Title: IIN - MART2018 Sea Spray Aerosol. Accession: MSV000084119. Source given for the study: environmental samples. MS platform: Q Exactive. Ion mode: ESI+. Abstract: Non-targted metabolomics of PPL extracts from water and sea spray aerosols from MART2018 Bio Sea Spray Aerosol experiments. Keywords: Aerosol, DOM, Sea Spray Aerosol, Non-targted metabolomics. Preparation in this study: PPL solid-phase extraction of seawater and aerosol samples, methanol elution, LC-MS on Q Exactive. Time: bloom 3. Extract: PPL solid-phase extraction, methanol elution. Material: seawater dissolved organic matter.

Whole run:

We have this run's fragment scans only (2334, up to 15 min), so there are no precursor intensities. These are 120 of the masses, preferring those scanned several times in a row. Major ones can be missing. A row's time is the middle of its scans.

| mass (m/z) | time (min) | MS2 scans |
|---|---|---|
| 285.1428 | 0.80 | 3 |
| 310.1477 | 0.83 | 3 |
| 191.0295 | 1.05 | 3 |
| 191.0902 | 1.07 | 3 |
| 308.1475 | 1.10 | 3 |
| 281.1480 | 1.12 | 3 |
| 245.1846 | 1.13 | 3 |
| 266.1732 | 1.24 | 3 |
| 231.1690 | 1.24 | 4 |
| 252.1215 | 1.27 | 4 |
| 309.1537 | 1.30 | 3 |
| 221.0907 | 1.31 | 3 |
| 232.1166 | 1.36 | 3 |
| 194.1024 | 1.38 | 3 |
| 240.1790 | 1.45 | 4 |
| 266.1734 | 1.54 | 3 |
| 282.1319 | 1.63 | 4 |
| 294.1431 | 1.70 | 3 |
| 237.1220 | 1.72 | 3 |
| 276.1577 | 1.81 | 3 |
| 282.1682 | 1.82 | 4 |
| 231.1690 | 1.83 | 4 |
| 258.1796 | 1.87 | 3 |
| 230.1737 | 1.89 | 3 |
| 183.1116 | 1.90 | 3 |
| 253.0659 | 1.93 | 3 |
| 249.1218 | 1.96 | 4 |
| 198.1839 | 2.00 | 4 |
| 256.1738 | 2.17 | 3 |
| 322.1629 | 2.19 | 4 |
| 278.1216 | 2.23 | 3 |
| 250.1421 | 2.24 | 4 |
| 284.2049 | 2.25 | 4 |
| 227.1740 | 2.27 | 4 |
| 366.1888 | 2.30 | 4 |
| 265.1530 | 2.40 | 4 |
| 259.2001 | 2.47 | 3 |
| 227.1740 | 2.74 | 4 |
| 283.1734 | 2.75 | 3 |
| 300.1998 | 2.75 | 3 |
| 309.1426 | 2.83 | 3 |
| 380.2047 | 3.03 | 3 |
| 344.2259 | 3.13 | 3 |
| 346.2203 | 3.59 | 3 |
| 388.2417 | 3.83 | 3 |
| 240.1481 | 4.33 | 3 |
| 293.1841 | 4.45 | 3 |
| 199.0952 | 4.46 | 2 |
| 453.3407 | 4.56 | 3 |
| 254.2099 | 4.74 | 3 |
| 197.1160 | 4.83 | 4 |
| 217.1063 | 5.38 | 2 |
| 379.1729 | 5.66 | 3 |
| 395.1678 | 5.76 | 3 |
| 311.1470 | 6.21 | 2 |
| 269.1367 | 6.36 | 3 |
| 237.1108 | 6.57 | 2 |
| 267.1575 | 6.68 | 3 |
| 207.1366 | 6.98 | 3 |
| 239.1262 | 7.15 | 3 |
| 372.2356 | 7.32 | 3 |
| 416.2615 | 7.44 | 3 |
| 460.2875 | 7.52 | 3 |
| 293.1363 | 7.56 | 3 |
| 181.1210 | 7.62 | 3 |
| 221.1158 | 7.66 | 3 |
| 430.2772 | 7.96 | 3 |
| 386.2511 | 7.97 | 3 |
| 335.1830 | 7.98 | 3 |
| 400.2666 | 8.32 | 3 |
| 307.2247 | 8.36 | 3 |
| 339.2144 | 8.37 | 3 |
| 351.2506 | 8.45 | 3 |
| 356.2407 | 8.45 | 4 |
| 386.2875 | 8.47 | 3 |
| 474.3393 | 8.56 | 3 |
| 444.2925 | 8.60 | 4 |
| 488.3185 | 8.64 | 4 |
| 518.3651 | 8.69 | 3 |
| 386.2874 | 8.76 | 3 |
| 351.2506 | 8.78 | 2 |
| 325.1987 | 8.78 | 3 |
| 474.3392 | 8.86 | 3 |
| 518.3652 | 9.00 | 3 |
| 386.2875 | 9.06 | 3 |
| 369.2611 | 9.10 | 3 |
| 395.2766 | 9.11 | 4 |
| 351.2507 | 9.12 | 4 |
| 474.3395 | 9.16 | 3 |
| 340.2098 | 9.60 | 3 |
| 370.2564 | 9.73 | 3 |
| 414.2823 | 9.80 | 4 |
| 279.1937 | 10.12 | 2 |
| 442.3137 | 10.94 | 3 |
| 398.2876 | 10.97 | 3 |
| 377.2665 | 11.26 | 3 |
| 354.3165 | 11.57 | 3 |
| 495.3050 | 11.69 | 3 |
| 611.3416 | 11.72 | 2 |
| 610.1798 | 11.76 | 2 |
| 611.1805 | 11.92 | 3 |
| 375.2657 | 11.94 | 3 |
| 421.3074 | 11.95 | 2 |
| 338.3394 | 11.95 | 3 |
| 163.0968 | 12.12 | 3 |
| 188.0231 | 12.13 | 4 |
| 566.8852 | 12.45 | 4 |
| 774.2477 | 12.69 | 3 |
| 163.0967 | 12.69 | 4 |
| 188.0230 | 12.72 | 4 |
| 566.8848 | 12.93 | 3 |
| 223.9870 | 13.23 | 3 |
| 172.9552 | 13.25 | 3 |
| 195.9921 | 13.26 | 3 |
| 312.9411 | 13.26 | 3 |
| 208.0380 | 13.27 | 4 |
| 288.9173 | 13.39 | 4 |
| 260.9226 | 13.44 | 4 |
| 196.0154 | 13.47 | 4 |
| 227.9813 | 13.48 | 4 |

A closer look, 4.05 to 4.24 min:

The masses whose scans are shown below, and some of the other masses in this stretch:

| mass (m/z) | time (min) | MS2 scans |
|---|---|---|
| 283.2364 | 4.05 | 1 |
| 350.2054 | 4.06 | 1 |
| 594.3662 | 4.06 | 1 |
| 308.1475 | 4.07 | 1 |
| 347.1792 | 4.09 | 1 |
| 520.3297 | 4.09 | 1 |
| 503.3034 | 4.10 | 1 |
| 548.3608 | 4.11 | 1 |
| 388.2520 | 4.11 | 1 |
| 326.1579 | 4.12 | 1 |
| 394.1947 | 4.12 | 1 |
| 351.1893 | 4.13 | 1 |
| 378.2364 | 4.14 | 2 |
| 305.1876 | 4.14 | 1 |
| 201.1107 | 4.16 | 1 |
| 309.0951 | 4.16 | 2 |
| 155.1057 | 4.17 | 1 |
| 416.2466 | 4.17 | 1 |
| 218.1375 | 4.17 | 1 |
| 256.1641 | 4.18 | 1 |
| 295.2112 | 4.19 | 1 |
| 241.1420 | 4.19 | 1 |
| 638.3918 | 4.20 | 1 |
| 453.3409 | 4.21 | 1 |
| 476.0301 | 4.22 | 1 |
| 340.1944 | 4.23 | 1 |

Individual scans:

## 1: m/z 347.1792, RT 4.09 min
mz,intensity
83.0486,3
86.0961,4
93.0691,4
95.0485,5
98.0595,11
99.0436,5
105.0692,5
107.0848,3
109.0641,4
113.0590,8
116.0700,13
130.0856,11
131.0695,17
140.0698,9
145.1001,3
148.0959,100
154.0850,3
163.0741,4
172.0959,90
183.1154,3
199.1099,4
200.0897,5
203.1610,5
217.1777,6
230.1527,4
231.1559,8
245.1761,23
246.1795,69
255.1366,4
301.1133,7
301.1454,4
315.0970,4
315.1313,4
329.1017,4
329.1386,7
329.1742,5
Tentative composition C15H27N2O7+. (p = 0.60).
Assigned peaks:
  86.0961 C5H12N+
  95.0485 C6H7O+
  98.0595 C5H8NO+
  99.0436 C5H7O2+
  105.0692 C8H9+
  113.0590 C6H9O2+
  116.0700 C5H10NO2+
  130.0856 C6H12NO2+
  131.0695 C6H11O3+
  140.0698 C7H10NO2+
  148.0959 C6H14NO3+
  172.0959 C8H14NO3+
  200.0897 C9H14NO4+
  217.1777 C12H25O3+

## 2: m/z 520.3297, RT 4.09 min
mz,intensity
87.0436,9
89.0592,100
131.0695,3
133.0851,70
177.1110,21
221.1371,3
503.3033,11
Putatively undecaethylene glycol (C22H46O12, [M+NH4]+): OCCOCCOCCOCCOCCOCCOCCOCCOCCOCCOCCO. Class: Organic oxygen compounds / Organooxygen compounds.
Assigned peaks:
  87.0436 C4H7O2+
  89.0592 C4H9O2+ (*CCOCCO)
  131.0695 C6H11O3+
  133.0851 C6H13O3+ (*CCOCCOCCO)
  177.1110 C8H17O4+ (*CCOCCOCCOCCO)
  221.1371 C10H21O5+ (*CCOCCOCCOCCOCCO)
  503.3033 C22H47O12+ (loss of NH3)

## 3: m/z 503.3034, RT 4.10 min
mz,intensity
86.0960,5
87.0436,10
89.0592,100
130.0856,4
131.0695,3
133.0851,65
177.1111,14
Appears at about the same time as scan 2, and together they fit one molecule, C22H46O12, as [M+NH4]+ there and [M+H]+ here. Neutral formula C22H46O12 ([M+H]+); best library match undecaethylene glycol, SMILES OCCOCCOCCOCCOCCOCCOCCOCCOCCOCCOCCO. A positional isomer or stereoisomer could give the same spectrum.
Assigned peaks:
  87.0436 C4H7O2+
  89.0592 C4H9O2+ (*CCOCCO)
  131.0695 C6H11O3+
  133.0851 C6H13O3+ (*CCOCCOCCO)
  177.1111 C8H17O4+ (*CCOCCOCCOCCO)

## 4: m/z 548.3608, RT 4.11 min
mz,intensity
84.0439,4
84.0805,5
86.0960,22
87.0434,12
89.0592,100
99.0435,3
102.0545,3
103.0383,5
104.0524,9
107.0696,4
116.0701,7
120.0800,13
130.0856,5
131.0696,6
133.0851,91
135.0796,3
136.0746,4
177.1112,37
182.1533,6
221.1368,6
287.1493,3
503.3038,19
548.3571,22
The ion is C24H54NO12+. (p = 0.97). Class: Organooxygen compounds.
Assigned peaks:
  87.0434 C4H7O2+
  89.0592 C4H9O2+
  103.0383 C4H7O3+
  131.0696 C6H11O3+
  133.0851 C6H13O3+
  177.1112 C8H17O4+
  182.1533 C11H20NO+
  221.1368 C10H21O5+
  503.3038 C22H47O12+ (loss of C2H7N)
  548.3571 precursor

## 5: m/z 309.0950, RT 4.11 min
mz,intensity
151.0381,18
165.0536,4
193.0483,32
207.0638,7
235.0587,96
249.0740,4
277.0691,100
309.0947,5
The ion is C15H17O7+. (p = 0.98).
Assigned peaks:
  151.0381 C8H7O3+
  165.0536 C9H9O3+
  193.0483 C10H9O4+
  207.0638 C11H11O4+
  235.0587 C12H11O5+ (loss of C3H6O2)
  249.0740 C13H13O5+ (loss of C2H4O2)
  277.0691 C14H13O6+ (loss of CH4O)
  309.0947 precursor

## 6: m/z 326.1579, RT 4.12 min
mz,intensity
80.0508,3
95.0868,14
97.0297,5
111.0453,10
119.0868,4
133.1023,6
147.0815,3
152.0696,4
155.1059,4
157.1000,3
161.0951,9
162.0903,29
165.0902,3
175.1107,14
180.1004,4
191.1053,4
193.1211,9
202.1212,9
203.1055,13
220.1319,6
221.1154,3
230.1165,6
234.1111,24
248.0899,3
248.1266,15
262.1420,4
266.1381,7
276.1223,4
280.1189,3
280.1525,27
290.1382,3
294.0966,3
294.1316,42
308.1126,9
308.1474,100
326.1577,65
C16H24NO6+; most likely C16H23NO6 as [M+H]+. No structure assigned. (p = 0.91).
Assigned peaks:
  152.0696 C8H10NO2+
  161.0951 C11H13O+
  162.0903 C10H12NO+
  175.1107 C12H15O+
  180.1004 C10H14NO2+
  191.1053 C12H15O2+
  193.1211 C12H17O2+
  202.1212 C13H16NO+
  203.1055 C13H15O2+
  220.1319 C13H18NO2+
  230.1165 C14H16NO2+
  234.1111 C13H16NO3+ (loss of C3H8O3)
  248.1266 C14H18NO3+ (loss of C2H6O3)
  276.1223 C15H18NO4+
  280.1525 C15H22NO4+ (loss of CH2O2)
  294.1316 C15H20NO5+ (loss of CH4O)
  308.1474 C16H22NO5+ (loss of H2O)
  326.1577 precursor

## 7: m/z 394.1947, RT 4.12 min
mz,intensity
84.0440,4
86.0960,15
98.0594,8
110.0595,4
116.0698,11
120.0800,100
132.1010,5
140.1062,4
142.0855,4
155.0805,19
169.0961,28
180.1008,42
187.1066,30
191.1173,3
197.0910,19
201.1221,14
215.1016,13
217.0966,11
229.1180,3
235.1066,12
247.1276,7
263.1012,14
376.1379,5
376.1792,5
C19H28N3O6+; most likely C19H27N3O6 as [M+H]+. No structure assigned. (p = 0.97).
Assigned peaks:
  84.0440 C4H6NO+
  86.0960 C5H12N+
  98.0594 C5H8NO+
  116.0698 C5H10NO2+
  120.0800 C8H10N+
  132.1010 C6H14NO2+
  140.1062 C8H14NO+
  142.0855 C7H12NO2+
  155.0805 C7H11N2O2+
  169.0961 C8H13N2O2+
  180.1008 C10H14NO2+
  187.1066 C8H15N2O3+
  197.0910 C9H13N2O3+
  201.1221 C9H17N2O3+
  215.1016 C9H15N2O4+
  217.0966 C12H13N2O2+
  235.1066 C12H15N2O3+
  247.1276 C10H19N2O5+
  263.1012 C13H15N2O4+

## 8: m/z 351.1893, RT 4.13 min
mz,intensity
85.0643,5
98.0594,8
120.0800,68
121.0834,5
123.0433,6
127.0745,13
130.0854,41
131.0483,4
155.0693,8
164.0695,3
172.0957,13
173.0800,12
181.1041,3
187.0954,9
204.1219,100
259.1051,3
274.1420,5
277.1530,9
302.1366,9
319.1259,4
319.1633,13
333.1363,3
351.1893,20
C18H27N2O5+; most likely C18H26N2O5 as [M+H]+. No structure assigned. (p = 0.97). Class: Carboxylic acids and derivatives.
Assigned peaks:
  85.0643 C5H9O+
  98.0594 C5H8NO+
  120.0800 C8H10N+
  123.0433 C7H7O2+
  127.0745 C7H11O2+
  130.0854 C6H12NO2+
  131.0483 C9H7O+
  155.0693 C8H11O3+
  172.0957 C8H14NO3+
  173.0800 C8H13O4+
  187.0954 C9H15O4+
  204.1219 C9H18NO4+
  274.1420 C16H20NO3+ (loss of C2H7NO2)
  277.1530 C15H21N2O3+ (loss of C3H6O2)
  302.1366 C17H20NO4+
  319.1633 C17H23N2O4+ (loss of CH4O)
  351.1893 precursor

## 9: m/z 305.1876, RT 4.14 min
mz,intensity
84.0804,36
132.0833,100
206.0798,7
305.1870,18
Ranked ion formulas (unconfirmed): C14H29N2O3S+, score 0.35. Low-mass fragments fit 84.0804 C5H10N+. Commonly read as 84.0804 (lysine or pipecolate immonium), though other structures fit.

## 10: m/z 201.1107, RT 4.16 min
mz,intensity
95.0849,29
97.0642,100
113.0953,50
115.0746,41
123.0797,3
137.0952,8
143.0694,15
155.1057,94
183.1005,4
The ion is C10H17O4+. (p = 0.99).
Assigned peaks:
  95.0849 C7H11+
  97.0642 C6H9O+
  113.0953 C7H13O+ (loss of C3H4O3)
  115.0746 C6H11O2+ (loss of C4H6O2)
  137.0952 C9H13O+ (loss of CH2O2 + H2O)
  143.0694 C7H11O3+ (loss of C3H6O)
  155.1057 C9H15O2+ (loss of CH2O2)

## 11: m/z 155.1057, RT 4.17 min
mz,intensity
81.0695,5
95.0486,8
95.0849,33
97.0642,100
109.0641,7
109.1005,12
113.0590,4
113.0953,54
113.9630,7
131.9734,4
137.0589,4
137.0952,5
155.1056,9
The ion is C9H15O2+. (p = 1.00).
Assigned peaks:
  81.0695 C6H9+ (loss of C3H6O2)
  95.0486 C6H7O+ (loss of C3H8O)
  95.0849 C7H11+ (loss of C2H4O2)
  97.0642 C6H9O+ (loss of C3H6O)
  109.0641 C7H9O+ (loss of C2H6O)
  109.1005 C8H13+ (loss of CH2O2)
  113.0953 C7H13O+ (loss of C2H2O)
  137.0952 C9H13O+ (loss of H2O)
  155.1056 precursor

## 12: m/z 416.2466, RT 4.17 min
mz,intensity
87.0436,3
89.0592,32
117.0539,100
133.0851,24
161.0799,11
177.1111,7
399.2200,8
Tentatively COC(=O)COCCOCCOCCOCCOCCOCCOCCO or a related isomer (C17H34O10, [M+NH4]+). (p = 0.52). Class: Carboxylic acids and derivatives.
Chance of each structure for C17H34O10 [M+NH4]+:
  COC(=O)COCCOCCOCCOCCOCCOCCOCCO, p=0.38
  other, p=0.62
Assigned peaks:
  89.0592 C4H9O2+
  117.0539 C5H9O3+
  133.0851 C6H13O3+
  161.0799 C7H13O4+
  177.1111 C8H17O4+
  399.2200 C17H35O10+ (loss of NH3)

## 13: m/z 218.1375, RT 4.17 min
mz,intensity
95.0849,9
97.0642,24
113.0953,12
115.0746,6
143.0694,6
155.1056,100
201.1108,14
The ion is C10H20NO4+. (p = 1.00).
Assigned peaks:
  95.0849 C7H11+
  97.0642 C6H9O+
  113.0953 C7H13O+
  115.0746 C6H11O2+
  143.0694 C7H11O3+ (loss of C3H9NO)
  155.1056 C9H15O2+ (loss of CH5NO2)
  201.1108 C10H17O4+ (loss of NH3)

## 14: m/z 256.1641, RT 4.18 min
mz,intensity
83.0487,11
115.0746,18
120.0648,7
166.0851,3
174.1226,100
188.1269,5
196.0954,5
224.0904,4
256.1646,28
Formula C12H21N3O3 ([M+H]+), rings plus double bonds: 4. No structure assigned.
Assigned peaks:
  83.0487 C5H7O+
  115.0746 C6H11O2+
  120.0648 C4H10NO3+
  174.1226 C7H16N3O2+ (loss of C5H6O)
  188.1269 C9H18NO3+ (loss of C3H4N2)
  196.0954 C10H14NO3+ (loss of C2H8N2)
  256.1646 precursor

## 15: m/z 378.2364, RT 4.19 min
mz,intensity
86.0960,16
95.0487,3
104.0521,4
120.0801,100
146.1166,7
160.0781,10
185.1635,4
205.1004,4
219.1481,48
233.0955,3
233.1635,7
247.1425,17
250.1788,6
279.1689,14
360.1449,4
Tentatively Phe-Leu-Val, CC(C)CC(NC(=O)C(N)Cc1ccccc1)C(=O)NC(C(=O)O)C(C)C or a related isomer (C20H31N3O4, [M+H]+). (p = 0.52).
Assigned peaks:
  86.0960 C5H12N+
  120.0801 C8H10N+
  146.1166 C7H16NO2+
  185.1635 C10H21N2O+
  205.1004 C16H13+
  219.1481 C13H19N2O+
  233.1635 C14H21N2O+
  247.1425 C14H19N2O2+
  250.1788 C15H24NO2+
  279.1689 C15H23N2O3+ (loss of C5H9NO)

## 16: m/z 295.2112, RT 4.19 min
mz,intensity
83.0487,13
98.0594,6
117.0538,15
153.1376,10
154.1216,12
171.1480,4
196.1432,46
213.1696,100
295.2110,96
Ranked ion formulas (unconfirmed): C15H27N4O2+, score 0.31. Low-mass fragments fit 154.1216 C9H16NO+, 153.1376 C9H17N2+, 98.0594 C5H8NO+, 83.0487 C5H7O+.

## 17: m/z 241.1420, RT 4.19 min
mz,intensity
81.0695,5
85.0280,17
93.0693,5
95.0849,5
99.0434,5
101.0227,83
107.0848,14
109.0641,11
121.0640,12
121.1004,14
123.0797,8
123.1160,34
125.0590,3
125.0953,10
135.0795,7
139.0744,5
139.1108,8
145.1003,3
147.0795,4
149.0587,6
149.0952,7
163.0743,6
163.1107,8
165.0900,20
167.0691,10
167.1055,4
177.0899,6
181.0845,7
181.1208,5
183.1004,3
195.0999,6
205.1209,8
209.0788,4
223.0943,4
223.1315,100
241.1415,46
C13H21O4+; most likely C13H20O4 as [M+H]+. No structure assigned. (p = 0.95).
Assigned peaks:
  81.0695 C6H9+
  85.0280 C4H5O2+
  93.0693 C7H9+
  95.0849 C7H11+
  99.0434 C5H7O2+
  101.0227 C4H5O3+
  107.0848 C8H11+
  109.0641 C7H9O+
  121.0640 C8H9O+
  121.1004 C9H13+
  123.0797 C8H11O+
  123.1160 C9H15+
  125.0953 C8H13O+
  135.0795 C9H11O+
  139.0744 C8H11O2+
  139.1108 C9H15O+
  147.0795 C10H11O+
  149.0952 C10H13O+ (loss of C3H8O3)
  163.0743 C10H11O2+
  163.1107 C11H15O+ (loss of C2H6O3)
  165.0900 C10H13O2+ (loss of C3H8O2)
  167.0691 C9H11O3+ (loss of C4H10O)
  167.1055 C10H15O2+ (loss of C3H6O2)
  177.0899 C11H13O2+
  181.0845 C10H13O3+ (loss of C3H8O)
  181.1208 C11H17O2+ (loss of C2H4O2)
  195.0999 C11H15O3+ (loss of C2H6O)
  205.1209 C13H17O2+ (loss of 2 H2O)
  223.1315 C13H19O3+ (loss of H2O)
  241.1415 precursor

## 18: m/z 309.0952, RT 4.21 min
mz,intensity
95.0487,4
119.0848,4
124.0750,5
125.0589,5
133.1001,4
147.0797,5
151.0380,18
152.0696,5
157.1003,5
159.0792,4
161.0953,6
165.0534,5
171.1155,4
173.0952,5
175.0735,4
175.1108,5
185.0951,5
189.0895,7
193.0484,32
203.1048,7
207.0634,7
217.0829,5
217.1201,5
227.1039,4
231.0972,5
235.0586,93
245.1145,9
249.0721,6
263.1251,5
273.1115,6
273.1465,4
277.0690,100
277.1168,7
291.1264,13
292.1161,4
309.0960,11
C15H17O7+; most likely C15H16O7 as [M+H]+. No structure assigned. (p = 0.94).
Assigned peaks:
  95.0487 C6H7O+
  125.0589 C7H9O2+
  133.1001 C10H13+
  147.0797 C10H11O+
  151.0380 C8H7O3+
  157.1003 C12H13+
  159.0792 C11H11O+
  161.0953 C11H13O+
  165.0534 C9H9O3+
  173.0952 C12H13O+
  175.0735 C11H11O2+
  175.1108 C12H15O+
  185.0951 C13H13O+
  189.0895 C12H13O2+
  193.0484 C10H9O4+
  203.1048 C13H15O2+
  207.0634 C11H11O4+
  235.0586 C12H11O5+ (loss of C3H6O2)
  277.0690 C14H13O6+ (loss of CH4O)
  309.0960 precursor

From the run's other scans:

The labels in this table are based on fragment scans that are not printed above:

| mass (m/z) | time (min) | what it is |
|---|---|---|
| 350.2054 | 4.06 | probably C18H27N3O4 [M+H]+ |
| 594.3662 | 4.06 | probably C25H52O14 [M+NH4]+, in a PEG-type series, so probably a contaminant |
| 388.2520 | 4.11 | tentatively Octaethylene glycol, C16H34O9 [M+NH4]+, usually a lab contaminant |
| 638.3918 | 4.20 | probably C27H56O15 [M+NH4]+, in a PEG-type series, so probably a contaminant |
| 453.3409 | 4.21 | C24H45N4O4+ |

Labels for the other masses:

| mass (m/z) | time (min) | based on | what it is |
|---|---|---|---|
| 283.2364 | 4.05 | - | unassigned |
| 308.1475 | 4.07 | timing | probably [M+H-H2O]+ of the molecule that gives 326.1579 (C16H23NO6) |
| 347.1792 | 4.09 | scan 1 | tentatively C15H27N2O7+ |
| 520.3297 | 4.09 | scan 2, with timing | probably [M+NH4]+ of the molecule that gives 503.3034 (putatively undecaethylene glycol), usually a lab contaminant |
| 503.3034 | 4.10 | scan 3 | putatively undecaethylene glycol, C22H46O12 [M+H]+, usually a lab contaminant |
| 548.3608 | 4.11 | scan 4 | C24H54NO12+, in a PEG-type series, so probably a contaminant |
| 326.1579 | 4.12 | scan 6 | probably C16H23NO6 [M+H]+ |
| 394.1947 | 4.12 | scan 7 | probably C19H27N3O6 [M+H]+ |
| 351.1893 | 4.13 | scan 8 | probably C18H26N2O5 [M+H]+ |
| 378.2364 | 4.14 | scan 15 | tentatively Phe-Leu-Val or an isomer, C20H31N3O4 [M+H]+ |
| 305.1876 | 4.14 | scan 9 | unassigned |
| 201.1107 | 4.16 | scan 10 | C10H17O4+ |
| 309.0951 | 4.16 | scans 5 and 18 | probably C15H16O7 [M+H]+ |
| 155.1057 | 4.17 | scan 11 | C9H15O2+ |
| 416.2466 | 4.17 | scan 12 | tentatively COC(=O)COCCOCCOCCOCCOCCOCCOCCO or an isomer, C17H34O10 [M+NH4]+, usually a lab contaminant |
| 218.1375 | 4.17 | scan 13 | C10H20NO4+ |
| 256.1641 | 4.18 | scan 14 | probably C12H21N3O3 [M+H]+ |
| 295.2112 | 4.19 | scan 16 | unassigned |
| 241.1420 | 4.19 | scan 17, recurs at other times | probably C13H20O4 [M+H]+ (perhaps background, or a peak's tail) |
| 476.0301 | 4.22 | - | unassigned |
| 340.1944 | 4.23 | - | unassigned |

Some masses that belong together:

- At 4.10 min, 2 masses probably come from one molecule, putatively undecaethylene glycol (C22H46O12), usually a lab contaminant: 503.3034 [M+H]+ and 520.3297 [M+NH4]+.
- At 4.12 min, 2 masses probably come from one molecule, C16H23NO6: 326.1579 [M+H]+ and 308.1475 [M+H-H2O]+.